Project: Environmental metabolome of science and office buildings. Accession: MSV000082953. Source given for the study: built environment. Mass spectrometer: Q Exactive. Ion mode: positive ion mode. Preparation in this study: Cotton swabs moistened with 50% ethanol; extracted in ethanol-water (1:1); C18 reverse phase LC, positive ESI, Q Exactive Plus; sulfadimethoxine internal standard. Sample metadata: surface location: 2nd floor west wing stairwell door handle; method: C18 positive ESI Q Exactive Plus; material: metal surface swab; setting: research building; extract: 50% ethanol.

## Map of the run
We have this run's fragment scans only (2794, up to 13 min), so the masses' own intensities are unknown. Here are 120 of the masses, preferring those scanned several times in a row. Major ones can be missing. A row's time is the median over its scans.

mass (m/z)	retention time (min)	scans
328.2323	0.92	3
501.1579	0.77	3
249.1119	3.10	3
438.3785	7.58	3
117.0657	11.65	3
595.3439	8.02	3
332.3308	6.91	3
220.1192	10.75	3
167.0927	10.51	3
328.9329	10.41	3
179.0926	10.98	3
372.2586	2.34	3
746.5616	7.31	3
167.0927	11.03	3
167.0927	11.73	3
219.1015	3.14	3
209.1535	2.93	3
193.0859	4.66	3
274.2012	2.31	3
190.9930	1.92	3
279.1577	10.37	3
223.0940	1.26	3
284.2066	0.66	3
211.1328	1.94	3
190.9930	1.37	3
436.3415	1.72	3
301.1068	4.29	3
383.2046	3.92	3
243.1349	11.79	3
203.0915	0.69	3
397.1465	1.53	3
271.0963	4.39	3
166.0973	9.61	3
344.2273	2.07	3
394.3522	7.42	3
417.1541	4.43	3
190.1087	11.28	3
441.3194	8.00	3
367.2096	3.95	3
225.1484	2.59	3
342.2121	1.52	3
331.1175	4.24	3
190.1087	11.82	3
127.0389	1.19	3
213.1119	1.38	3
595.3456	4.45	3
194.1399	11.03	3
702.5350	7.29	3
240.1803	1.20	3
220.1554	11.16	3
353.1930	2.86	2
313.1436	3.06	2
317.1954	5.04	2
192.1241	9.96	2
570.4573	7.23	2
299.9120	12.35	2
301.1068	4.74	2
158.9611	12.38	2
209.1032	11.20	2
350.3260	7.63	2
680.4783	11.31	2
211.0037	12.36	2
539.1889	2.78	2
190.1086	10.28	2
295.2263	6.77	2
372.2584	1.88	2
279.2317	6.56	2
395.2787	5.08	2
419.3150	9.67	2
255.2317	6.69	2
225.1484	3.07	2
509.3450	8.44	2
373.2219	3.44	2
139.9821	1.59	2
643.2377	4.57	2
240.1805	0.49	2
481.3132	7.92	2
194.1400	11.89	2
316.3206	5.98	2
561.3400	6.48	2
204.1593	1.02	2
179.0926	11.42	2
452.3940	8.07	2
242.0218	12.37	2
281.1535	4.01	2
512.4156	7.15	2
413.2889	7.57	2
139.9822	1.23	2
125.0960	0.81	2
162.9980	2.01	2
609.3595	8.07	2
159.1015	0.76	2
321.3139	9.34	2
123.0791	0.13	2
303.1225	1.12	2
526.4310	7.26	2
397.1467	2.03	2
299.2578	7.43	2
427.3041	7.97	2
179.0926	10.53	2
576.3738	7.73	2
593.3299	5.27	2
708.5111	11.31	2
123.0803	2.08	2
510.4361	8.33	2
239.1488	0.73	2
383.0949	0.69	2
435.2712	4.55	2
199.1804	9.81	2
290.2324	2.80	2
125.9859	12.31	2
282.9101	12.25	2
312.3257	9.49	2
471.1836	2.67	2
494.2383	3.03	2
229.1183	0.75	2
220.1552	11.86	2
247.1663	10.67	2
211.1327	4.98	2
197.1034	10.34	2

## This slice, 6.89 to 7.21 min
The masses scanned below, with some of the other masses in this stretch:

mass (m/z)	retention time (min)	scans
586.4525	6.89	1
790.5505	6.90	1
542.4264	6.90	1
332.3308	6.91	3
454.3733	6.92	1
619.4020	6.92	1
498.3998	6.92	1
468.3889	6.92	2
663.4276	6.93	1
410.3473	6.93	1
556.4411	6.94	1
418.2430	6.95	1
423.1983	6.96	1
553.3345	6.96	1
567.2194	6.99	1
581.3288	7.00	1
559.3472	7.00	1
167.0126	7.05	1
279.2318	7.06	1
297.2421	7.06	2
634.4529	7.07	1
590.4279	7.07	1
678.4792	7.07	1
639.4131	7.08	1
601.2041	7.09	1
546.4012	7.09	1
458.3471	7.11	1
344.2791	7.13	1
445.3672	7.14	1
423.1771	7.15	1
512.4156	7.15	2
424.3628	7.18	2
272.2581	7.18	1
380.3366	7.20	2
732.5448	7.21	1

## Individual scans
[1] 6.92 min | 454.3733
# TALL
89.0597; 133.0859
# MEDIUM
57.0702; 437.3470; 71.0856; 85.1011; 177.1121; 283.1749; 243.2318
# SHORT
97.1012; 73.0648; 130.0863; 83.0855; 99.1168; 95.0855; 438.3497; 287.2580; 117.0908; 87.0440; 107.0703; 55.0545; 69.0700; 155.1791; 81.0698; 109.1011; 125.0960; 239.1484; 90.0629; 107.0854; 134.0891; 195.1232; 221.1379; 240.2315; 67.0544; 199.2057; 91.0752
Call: Tentatively CCCCCCCCCCCOCCOCCOCCOCCOCCOCCO or a related isomer (C23H48O7, [M+NH4]+). Confidence 0.66.
Assigned peaks:
  437.3470: C23H49O7+ loss of NH3
  283.1749: C12H27O7+
  243.2318: C15H31O2+
  177.1121: C8H17O4+
  133.0859: C6H13O3+
  99.1168: C7H15+
  97.1012: C7H13+
  89.0597: C4H9O2+
  85.1011: C6H13+
  83.0855: C6H11+
  73.0648: C4H9O+
  71.0856: C5H11+
  57.0702: C4H9+

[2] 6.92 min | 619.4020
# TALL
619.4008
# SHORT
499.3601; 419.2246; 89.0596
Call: Tentatively CCCCCCCCCCCC(=O)OCCOCCOCCOCCOCCOCCOCCOCCOCCO or a related isomer (C30H60O11, [M+Na]+). This ion alone may not settle the call. Confidence 0.51.
Assigned peaks:
  619.4008: C30H60NaO11+ (precursor)
  499.3601: C26H52NaO7+
  419.2246: C18H36NaO9+
  89.0596: C4H9O2+

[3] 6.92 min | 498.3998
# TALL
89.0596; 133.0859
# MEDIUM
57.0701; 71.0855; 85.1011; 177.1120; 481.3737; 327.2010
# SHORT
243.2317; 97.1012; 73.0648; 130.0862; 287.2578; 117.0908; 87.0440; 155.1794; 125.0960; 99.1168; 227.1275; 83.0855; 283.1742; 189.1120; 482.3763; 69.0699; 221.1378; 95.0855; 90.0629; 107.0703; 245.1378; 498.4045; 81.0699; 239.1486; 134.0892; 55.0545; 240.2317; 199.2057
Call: Tentatively CCCCCCCCCCCOCCOCCOCCOCCOCCOCCOCCO or a related isomer (C25H52O8, [M+NH4]+). Confidence 0.54.
Assigned peaks:
  498.4045: C25H56NO8+ (precursor)
  481.3737: C25H53O8+ loss of NH3
  327.2010: C14H31O8+
  243.2317: C15H31O2+
  177.1120: C8H17O4+
  133.0859: C6H13O3+
  117.0908: C6H13O2+
  97.1012: C7H13+
  89.0596: C4H9O2+
  87.0440: C4H7O2+
  85.1011: C6H13+
  73.0648: C4H9O+
  71.0855: C5H11+
  57.0701: C4H9+

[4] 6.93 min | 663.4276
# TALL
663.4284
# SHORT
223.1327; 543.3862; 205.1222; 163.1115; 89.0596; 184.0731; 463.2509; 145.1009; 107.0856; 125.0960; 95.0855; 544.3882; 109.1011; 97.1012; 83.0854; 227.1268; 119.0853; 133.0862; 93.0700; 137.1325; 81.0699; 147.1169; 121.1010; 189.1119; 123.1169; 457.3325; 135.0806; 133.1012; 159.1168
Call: Likely formula C32H64O12 ([M+Na]+, ion C32H64NaO12+). This ion alone may not settle the call. Confidence 0.72.
Assigned peaks:
  663.4284: C32H64NaO12+ (precursor)
  543.3862: C28H56NaO8+
  463.2509: C20H40NaO10+
  227.1268: C12H19O4+
  223.1327: C13H19O3+
  205.1222: C13H17O2+
  189.1119: C9H17O4+
  163.1115: C11H15O+
  159.1168: C12H15+
  147.1169: C11H15+
  145.1009: C11H13+
  137.1325: C10H17+
  135.0806: C9H11O+
  133.1012: C10H13+
  133.0862: C6H13O3+
  125.0960: C8H13O+
  123.1169: C9H15+
  121.1010: C9H13+
  119.0853: C9H11+
  109.1011: C8H13+
  107.0856: C8H11+
  97.1012: C7H13+
  95.0855: C7H11+
  93.0700: C7H9+
  89.0596: C4H9O2+
  83.0854: C6H11+
  81.0699: C6H9+

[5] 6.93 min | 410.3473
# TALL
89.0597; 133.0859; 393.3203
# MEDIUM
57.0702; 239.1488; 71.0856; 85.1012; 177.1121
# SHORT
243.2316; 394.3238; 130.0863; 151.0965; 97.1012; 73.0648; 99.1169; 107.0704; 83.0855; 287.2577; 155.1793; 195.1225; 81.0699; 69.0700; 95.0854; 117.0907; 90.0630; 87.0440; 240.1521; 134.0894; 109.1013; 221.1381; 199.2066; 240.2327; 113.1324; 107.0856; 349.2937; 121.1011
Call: Tentatively 2-[2-[2-[2-(2-undecoxyethoxy)ethoxy]ethoxy]ethoxy]ethanol, CCCCCCCCCCCOCCOCCOCCOCCOCCO or a related isomer (C21H44O6, [M+NH4]+). Confidence 0.64.
Assigned peaks:
  393.3203: C21H45O6+ loss of NH3
  239.1488: C10H23O6+
  151.0965: C6H15O4+
  97.1012: C7H13+
  85.1012: C6H13+
  73.0648: C4H9O+
  71.0856: C5H11+
  57.0702: C4H9+

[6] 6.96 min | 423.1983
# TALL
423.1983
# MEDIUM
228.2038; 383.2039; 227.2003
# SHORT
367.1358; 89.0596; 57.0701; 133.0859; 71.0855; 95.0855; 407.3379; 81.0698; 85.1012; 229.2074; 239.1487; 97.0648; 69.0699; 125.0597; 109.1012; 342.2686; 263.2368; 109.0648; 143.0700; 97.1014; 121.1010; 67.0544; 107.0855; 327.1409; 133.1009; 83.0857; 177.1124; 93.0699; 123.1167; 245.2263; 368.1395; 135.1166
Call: Likely formula C20H32O8 ([M+Na]+, ion C20H32NaO8+). This ion alone may not settle the call. Confidence 0.90.
Assigned peaks:
  423.1983: C20H32NaO8+ (precursor)
  367.1358: C16H24NaO8+ loss of C4H8
  327.1409: C14H24NaO7+ loss of C6H8O
  239.1487: C10H23O6+
  227.2003: C14H27O2+
  177.1124: C8H17O4+
  143.0700: C7H11O3+
  135.1166: C10H15+
  133.1009: C10H13+
  133.0859: C6H13O3+
  125.0597: C7H9O2+
  123.1167: C9H15+
  121.1010: C9H13+
  109.1012: C8H13+
  109.0648: C7H9O+
  107.0855: C8H11+
  97.1014: C7H13+
  97.0648: C6H9O+
  95.0855: C7H11+
  93.0699: C7H9+
  89.0596: C4H9O2+
  85.1012: C6H13+
  83.0857: C6H11+
  81.0698: C6H9+
  71.0855: C5H11+
  69.0699: C5H9+
  67.0544: C5H7+
  57.0701: C4H9+

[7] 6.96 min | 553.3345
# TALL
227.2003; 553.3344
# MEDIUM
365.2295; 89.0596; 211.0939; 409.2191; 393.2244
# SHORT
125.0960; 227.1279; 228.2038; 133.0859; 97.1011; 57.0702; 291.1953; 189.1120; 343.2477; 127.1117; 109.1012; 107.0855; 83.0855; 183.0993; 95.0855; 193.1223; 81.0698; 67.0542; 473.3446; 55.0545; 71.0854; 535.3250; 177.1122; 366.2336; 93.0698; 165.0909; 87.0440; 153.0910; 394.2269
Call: Tentative composition C28H50NaO9+.
Assigned peaks:
  553.3344: C28H50NaO9+ (precursor)
  409.2191: C20H34NaO7+
  393.2244: C20H34NaO6+
  365.2295: C19H34NaO5+
  291.1953: C18H27O3+
  227.2003: C14H27O2+
  227.1279: C12H19O4+
  211.0939: C9H16NaO4+
  133.0859: C6H13O3+
  125.0960: C8H13O+
  97.1011: C7H13+
  89.0596: C4H9O2+
  57.0702: C4H9+

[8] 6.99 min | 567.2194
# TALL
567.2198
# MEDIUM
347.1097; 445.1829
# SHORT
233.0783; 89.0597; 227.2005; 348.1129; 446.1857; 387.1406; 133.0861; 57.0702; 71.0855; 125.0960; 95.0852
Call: Likely formula C29H36O10 ([M+Na]+, ion C29H36NaO10+). Confidence 0.81.
Assigned peaks:
  567.2198: C29H36NaO10+ (precursor)
  445.1829: C22H30NaO8+
  387.1406: C19H24NaO7+
  347.1097: C16H20NaO7+
  233.0783: C11H14NaO4+
  227.2005: C14H27O2+
  133.0861: C6H13O3+
  89.0597: C4H9O2+
  57.0702: C4H9+

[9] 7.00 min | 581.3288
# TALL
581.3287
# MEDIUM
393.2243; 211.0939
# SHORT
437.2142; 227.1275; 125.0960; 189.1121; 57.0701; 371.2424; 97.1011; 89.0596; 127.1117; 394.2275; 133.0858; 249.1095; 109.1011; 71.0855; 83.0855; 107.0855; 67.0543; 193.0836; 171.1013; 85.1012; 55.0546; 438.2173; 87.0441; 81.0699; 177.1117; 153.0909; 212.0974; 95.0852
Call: Tentative composition C29H50NaO10+.
Assigned peaks:
  581.3287: C29H50NaO10+ (precursor)
  437.2142: C21H34NaO8+
  393.2243: C20H34NaO6+
  371.2424: C20H35O6+
  249.1095: C12H18NaO4+
  227.1275: C12H19O4+
  211.0939: C9H16NaO4+
  193.0836: C9H14NaO3+
  189.1121: C9H17O4+
  171.1013: C9H15O3+
  133.0858: C6H13O3+
  127.1117: C8H15O+
  125.0960: C8H13O+
  109.1011: C8H13+
  107.0855: C8H11+
  97.1011: C7H13+
  89.0596: C4H9O2+
  85.1012: C6H13+
  83.0855: C6H11+
  71.0855: C5H11+
  67.0543: C5H7+
  57.0701: C4H9+

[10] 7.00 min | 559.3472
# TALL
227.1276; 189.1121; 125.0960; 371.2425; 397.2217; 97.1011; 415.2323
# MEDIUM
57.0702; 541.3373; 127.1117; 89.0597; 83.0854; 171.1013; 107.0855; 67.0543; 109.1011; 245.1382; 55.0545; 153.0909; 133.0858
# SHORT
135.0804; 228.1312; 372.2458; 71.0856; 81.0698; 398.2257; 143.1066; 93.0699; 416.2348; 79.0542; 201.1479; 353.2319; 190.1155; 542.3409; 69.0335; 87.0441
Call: Tentative composition C29H51O10+.
Assigned peaks:
  541.3373: C29H49O9+ loss of H2O
  415.2323: C21H35O8+
  397.2217: C21H33O7+
  371.2425: C20H35O6+
  245.1382: C12H21O5+
  227.1276: C12H19O4+
  189.1121: C9H17O4+
  171.1013: C9H15O3+
  153.0909: C9H13O2+
  143.1066: C8H15O2+
  135.0804: C9H11O+
  133.0858: C6H13O3+
  127.1117: C8H15O+
  125.0960: C8H13O+
  109.1011: C8H13+
  107.0855: C8H11+
  97.1011: C7H13+
  93.0699: C7H9+
  89.0597: C4H9O2+
  83.0854: C6H11+
  81.0698: C6H9+
  71.0856: C5H11+
  67.0543: C5H7+
  57.0702: C4H9+
  55.0545: C4H7+

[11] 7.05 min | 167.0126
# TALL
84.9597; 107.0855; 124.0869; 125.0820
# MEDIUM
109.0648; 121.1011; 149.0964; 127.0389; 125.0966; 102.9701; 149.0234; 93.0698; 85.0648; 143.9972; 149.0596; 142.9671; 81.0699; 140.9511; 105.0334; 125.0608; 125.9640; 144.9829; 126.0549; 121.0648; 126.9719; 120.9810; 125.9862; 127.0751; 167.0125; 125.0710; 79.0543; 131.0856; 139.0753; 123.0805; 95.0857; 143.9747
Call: Likely calcium adduct ion: CaC5H7N2O2+. This scan alone may not settle the call. Confidence 0.87.

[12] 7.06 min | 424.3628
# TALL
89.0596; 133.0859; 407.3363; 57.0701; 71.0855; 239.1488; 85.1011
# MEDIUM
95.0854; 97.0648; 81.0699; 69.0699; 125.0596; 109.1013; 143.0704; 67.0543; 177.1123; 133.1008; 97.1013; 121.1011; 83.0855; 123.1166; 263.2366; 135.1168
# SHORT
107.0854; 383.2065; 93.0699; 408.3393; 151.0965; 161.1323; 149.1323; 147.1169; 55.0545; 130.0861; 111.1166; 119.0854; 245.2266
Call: Tentatively Laureth-5, CCCCCCCCCCCCOCCOCCOCCOCCOCCO or a related isomer (C22H46O6, [M+NH4]+). Confidence 0.65.
Assigned peaks:
  407.3363: C22H47O6+ loss of NH3
  239.1488: C10H23O6+
  161.1323: C12H17+
  151.0965: C6H15O4+
  149.1323: C11H17+
  147.1169: C11H15+
  143.0704: C7H11O3+
  135.1168: C10H15+
  133.1008: C10H13+
  125.0596: C7H9O2+
  123.1166: C9H15+
  121.1011: C9H13+
  119.0854: C9H11+
  111.1166: C8H15+
  109.1013: C8H13+
  107.0854: C8H11+
  97.1013: C7H13+
  97.0648: C6H9O+
  95.0854: C7H11+
  93.0699: C7H9+
  85.1011: C6H13+
  83.0855: C6H11+
  81.0699: C6H9+
  71.0855: C5H11+
  69.0699: C5H9+
  67.0543: C5H7+
  57.0701: C4H9+
  55.0545: C4H7+

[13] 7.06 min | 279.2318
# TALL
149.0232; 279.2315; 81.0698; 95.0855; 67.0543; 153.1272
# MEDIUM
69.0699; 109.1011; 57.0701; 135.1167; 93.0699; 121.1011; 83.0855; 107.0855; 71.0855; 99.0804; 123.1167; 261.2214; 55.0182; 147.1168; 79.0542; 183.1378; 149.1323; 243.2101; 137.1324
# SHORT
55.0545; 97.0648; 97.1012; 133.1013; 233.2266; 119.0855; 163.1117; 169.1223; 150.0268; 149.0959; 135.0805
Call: Ion formula C18H31O2+; adduct and structure open. Confidence 1.00. Class: Fatty Acyls.
Assigned peaks:
  279.2315: C18H31O2+ (precursor)
  261.2214: C18H29O+ loss of H2O
  243.2101: C18H27+ loss of 2 H2O
  233.2266: C17H29+ loss of CH2O2
  183.1378: C11H19O2+ loss of C7H12
  169.1223: C10H17O2+
  163.1117: C11H15O+
  153.1272: C10H17O+
  149.1323: C11H17+
  149.0959: C10H13O+
  147.1168: C11H15+
  137.1324: C10H17+
  135.1167: C10H15+
  135.0805: C9H11O+
  133.1013: C10H13+
  123.1167: C9H15+
  121.1011: C9H13+
  119.0855: C9H11+
  109.1011: C8H13+
  107.0855: C8H11+
  99.0804: C6H11O+
  97.1012: C7H13+
  97.0648: C6H9O+
  95.0855: C7H11+
  93.0699: C7H9+
  83.0855: C6H11+
  81.0698: C6H9+
  79.0542: C6H7+
  71.0855: C5H11+
  69.0699: C5H9+
  67.0543: C5H7+
  57.0701: C4H9+
  55.0545: C4H7+
  55.0182: C3H3O+

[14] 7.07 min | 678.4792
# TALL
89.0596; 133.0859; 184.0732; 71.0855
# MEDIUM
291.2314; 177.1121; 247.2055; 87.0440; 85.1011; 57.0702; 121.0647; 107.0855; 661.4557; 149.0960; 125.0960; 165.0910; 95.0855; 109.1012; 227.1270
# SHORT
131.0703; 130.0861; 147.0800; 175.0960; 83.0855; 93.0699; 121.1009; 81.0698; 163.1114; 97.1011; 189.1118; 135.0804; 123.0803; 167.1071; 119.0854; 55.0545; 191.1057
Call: By mass alone: 167.1071 C10H15O2+, 165.0910 C10H13O2+, 163.1114 C11H15O+, 149.0960 C10H13O+, 135.0804 C9H11O+, 133.0859 C6H13O3+, 131.0703 C6H11O3+, 130.0861 C6H12NO2+, 125.0960 C8H13O+, 123.0803 C8H11O+, 121.1009 C9H13+, 121.0647 C8H9O+, 119.0854 C9H11+, 109.1012 C8H13+, 107.0855 C8H11+, 97.1011 C7H13+, 95.0855 C7H11+, 93.0699 C7H9+, 89.0596 C4H9O2+, 87.0440 C4H7O2+, 85.1011 C6H13+, 83.0855 C6H11+, 81.0698 C6H9+, 71.0855 C5H11+, 57.0702 C4H9+. Commonly read as 133.0859 (polyethylene glycol unit), 89.0596 (polyethylene glycol unit), though other structures fit.

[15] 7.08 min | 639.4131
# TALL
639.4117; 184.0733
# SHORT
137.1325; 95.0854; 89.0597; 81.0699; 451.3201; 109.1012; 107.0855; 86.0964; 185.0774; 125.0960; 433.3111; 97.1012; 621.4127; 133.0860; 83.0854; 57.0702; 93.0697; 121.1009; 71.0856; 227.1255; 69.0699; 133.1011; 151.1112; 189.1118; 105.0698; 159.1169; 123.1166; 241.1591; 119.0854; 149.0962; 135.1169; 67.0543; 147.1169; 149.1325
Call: By mass alone: 137.1325 C10H17+, 133.0860 C6H13O3+, 125.0960 C8H13O+, 109.1012 C8H13+, 107.0855 C8H11+, 97.1012 C7H13+, 95.0854 C7H11+, 93.0697 C7H9+, 89.0597 C4H9O2+, 86.0964 C5H12N+, 83.0854 C6H11+, 81.0699 C6H9+, 57.0702 C4H9+. Formula candidates: C34H60N2O7P+ 0.11.

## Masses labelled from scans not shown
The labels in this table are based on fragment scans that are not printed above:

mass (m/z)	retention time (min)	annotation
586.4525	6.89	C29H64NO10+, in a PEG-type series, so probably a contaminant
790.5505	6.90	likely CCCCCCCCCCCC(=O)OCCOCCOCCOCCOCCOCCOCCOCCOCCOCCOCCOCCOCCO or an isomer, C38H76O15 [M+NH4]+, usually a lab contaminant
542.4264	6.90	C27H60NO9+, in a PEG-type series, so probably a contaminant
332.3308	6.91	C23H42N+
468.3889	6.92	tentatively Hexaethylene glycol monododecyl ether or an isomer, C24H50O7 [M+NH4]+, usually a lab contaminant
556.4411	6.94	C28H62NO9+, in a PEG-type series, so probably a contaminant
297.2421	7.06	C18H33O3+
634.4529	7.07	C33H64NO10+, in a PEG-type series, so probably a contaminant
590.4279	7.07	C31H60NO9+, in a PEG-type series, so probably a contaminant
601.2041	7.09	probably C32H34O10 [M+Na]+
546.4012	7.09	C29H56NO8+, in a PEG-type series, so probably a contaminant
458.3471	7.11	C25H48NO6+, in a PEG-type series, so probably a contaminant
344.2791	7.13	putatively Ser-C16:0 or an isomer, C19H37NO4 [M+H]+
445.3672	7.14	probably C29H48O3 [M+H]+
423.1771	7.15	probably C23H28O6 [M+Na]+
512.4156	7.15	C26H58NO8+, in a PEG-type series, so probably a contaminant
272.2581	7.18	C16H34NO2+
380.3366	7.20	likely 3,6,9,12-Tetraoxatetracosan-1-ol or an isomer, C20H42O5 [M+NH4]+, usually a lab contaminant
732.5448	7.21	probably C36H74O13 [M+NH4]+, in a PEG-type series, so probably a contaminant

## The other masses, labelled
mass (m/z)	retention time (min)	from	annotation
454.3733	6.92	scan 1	tentatively CCCCCCCCCCCOCCOCCOCCOCCOCCOCCO or an isomer, C23H48O7 [M+NH4]+, usually a lab contaminant
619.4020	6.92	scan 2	tentatively CCCCCCCCCCCC(=O)OCCOCCOCCOCCOCCOCCOCCOCCOCCO or an isomer, C30H60O11 [M+Na]+, usually a lab contaminant
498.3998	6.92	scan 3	tentatively CCCCCCCCCCCOCCOCCOCCOCCOCCOCCOCCO or an isomer, C25H52O8 [M+NH4]+, usually a lab contaminant
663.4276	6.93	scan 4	probably C32H64O12 [M+Na]+
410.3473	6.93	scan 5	tentatively 2-[2-[2-[2-(2-undecoxyethoxy)ethoxy]ethoxy]ethoxy]ethanol or an isomer, C21H44O6 [M+NH4]+, usually a lab contaminant
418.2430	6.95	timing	probably [M+NH4]+ of the molecule that gives 423.1983 (C20H32O8)
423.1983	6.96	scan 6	probably C20H32O8 [M+Na]+
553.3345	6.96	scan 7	tentatively C28H50NaO9+
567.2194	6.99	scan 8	probably C29H36O10 [M+Na]+
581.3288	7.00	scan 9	tentatively C29H50NaO10+
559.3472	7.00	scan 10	tentatively C29H51O10+
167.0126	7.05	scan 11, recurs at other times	probably a calcium adduct ion (perhaps background, or a peak's tail)
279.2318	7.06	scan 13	C18H31O2+
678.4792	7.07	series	likely an ethoxylated polymer, one of a series with steps of C2H4O
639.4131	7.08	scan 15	unknown
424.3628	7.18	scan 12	tentatively Laureth-5 or an isomer, C22H46O6 [M+NH4]+, usually a lab contaminant

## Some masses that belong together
- At 6.96 min, 2 masses probably come from one molecule, C20H32O8: 423.1983 [M+Na]+ and 418.2430 [M+NH4]+.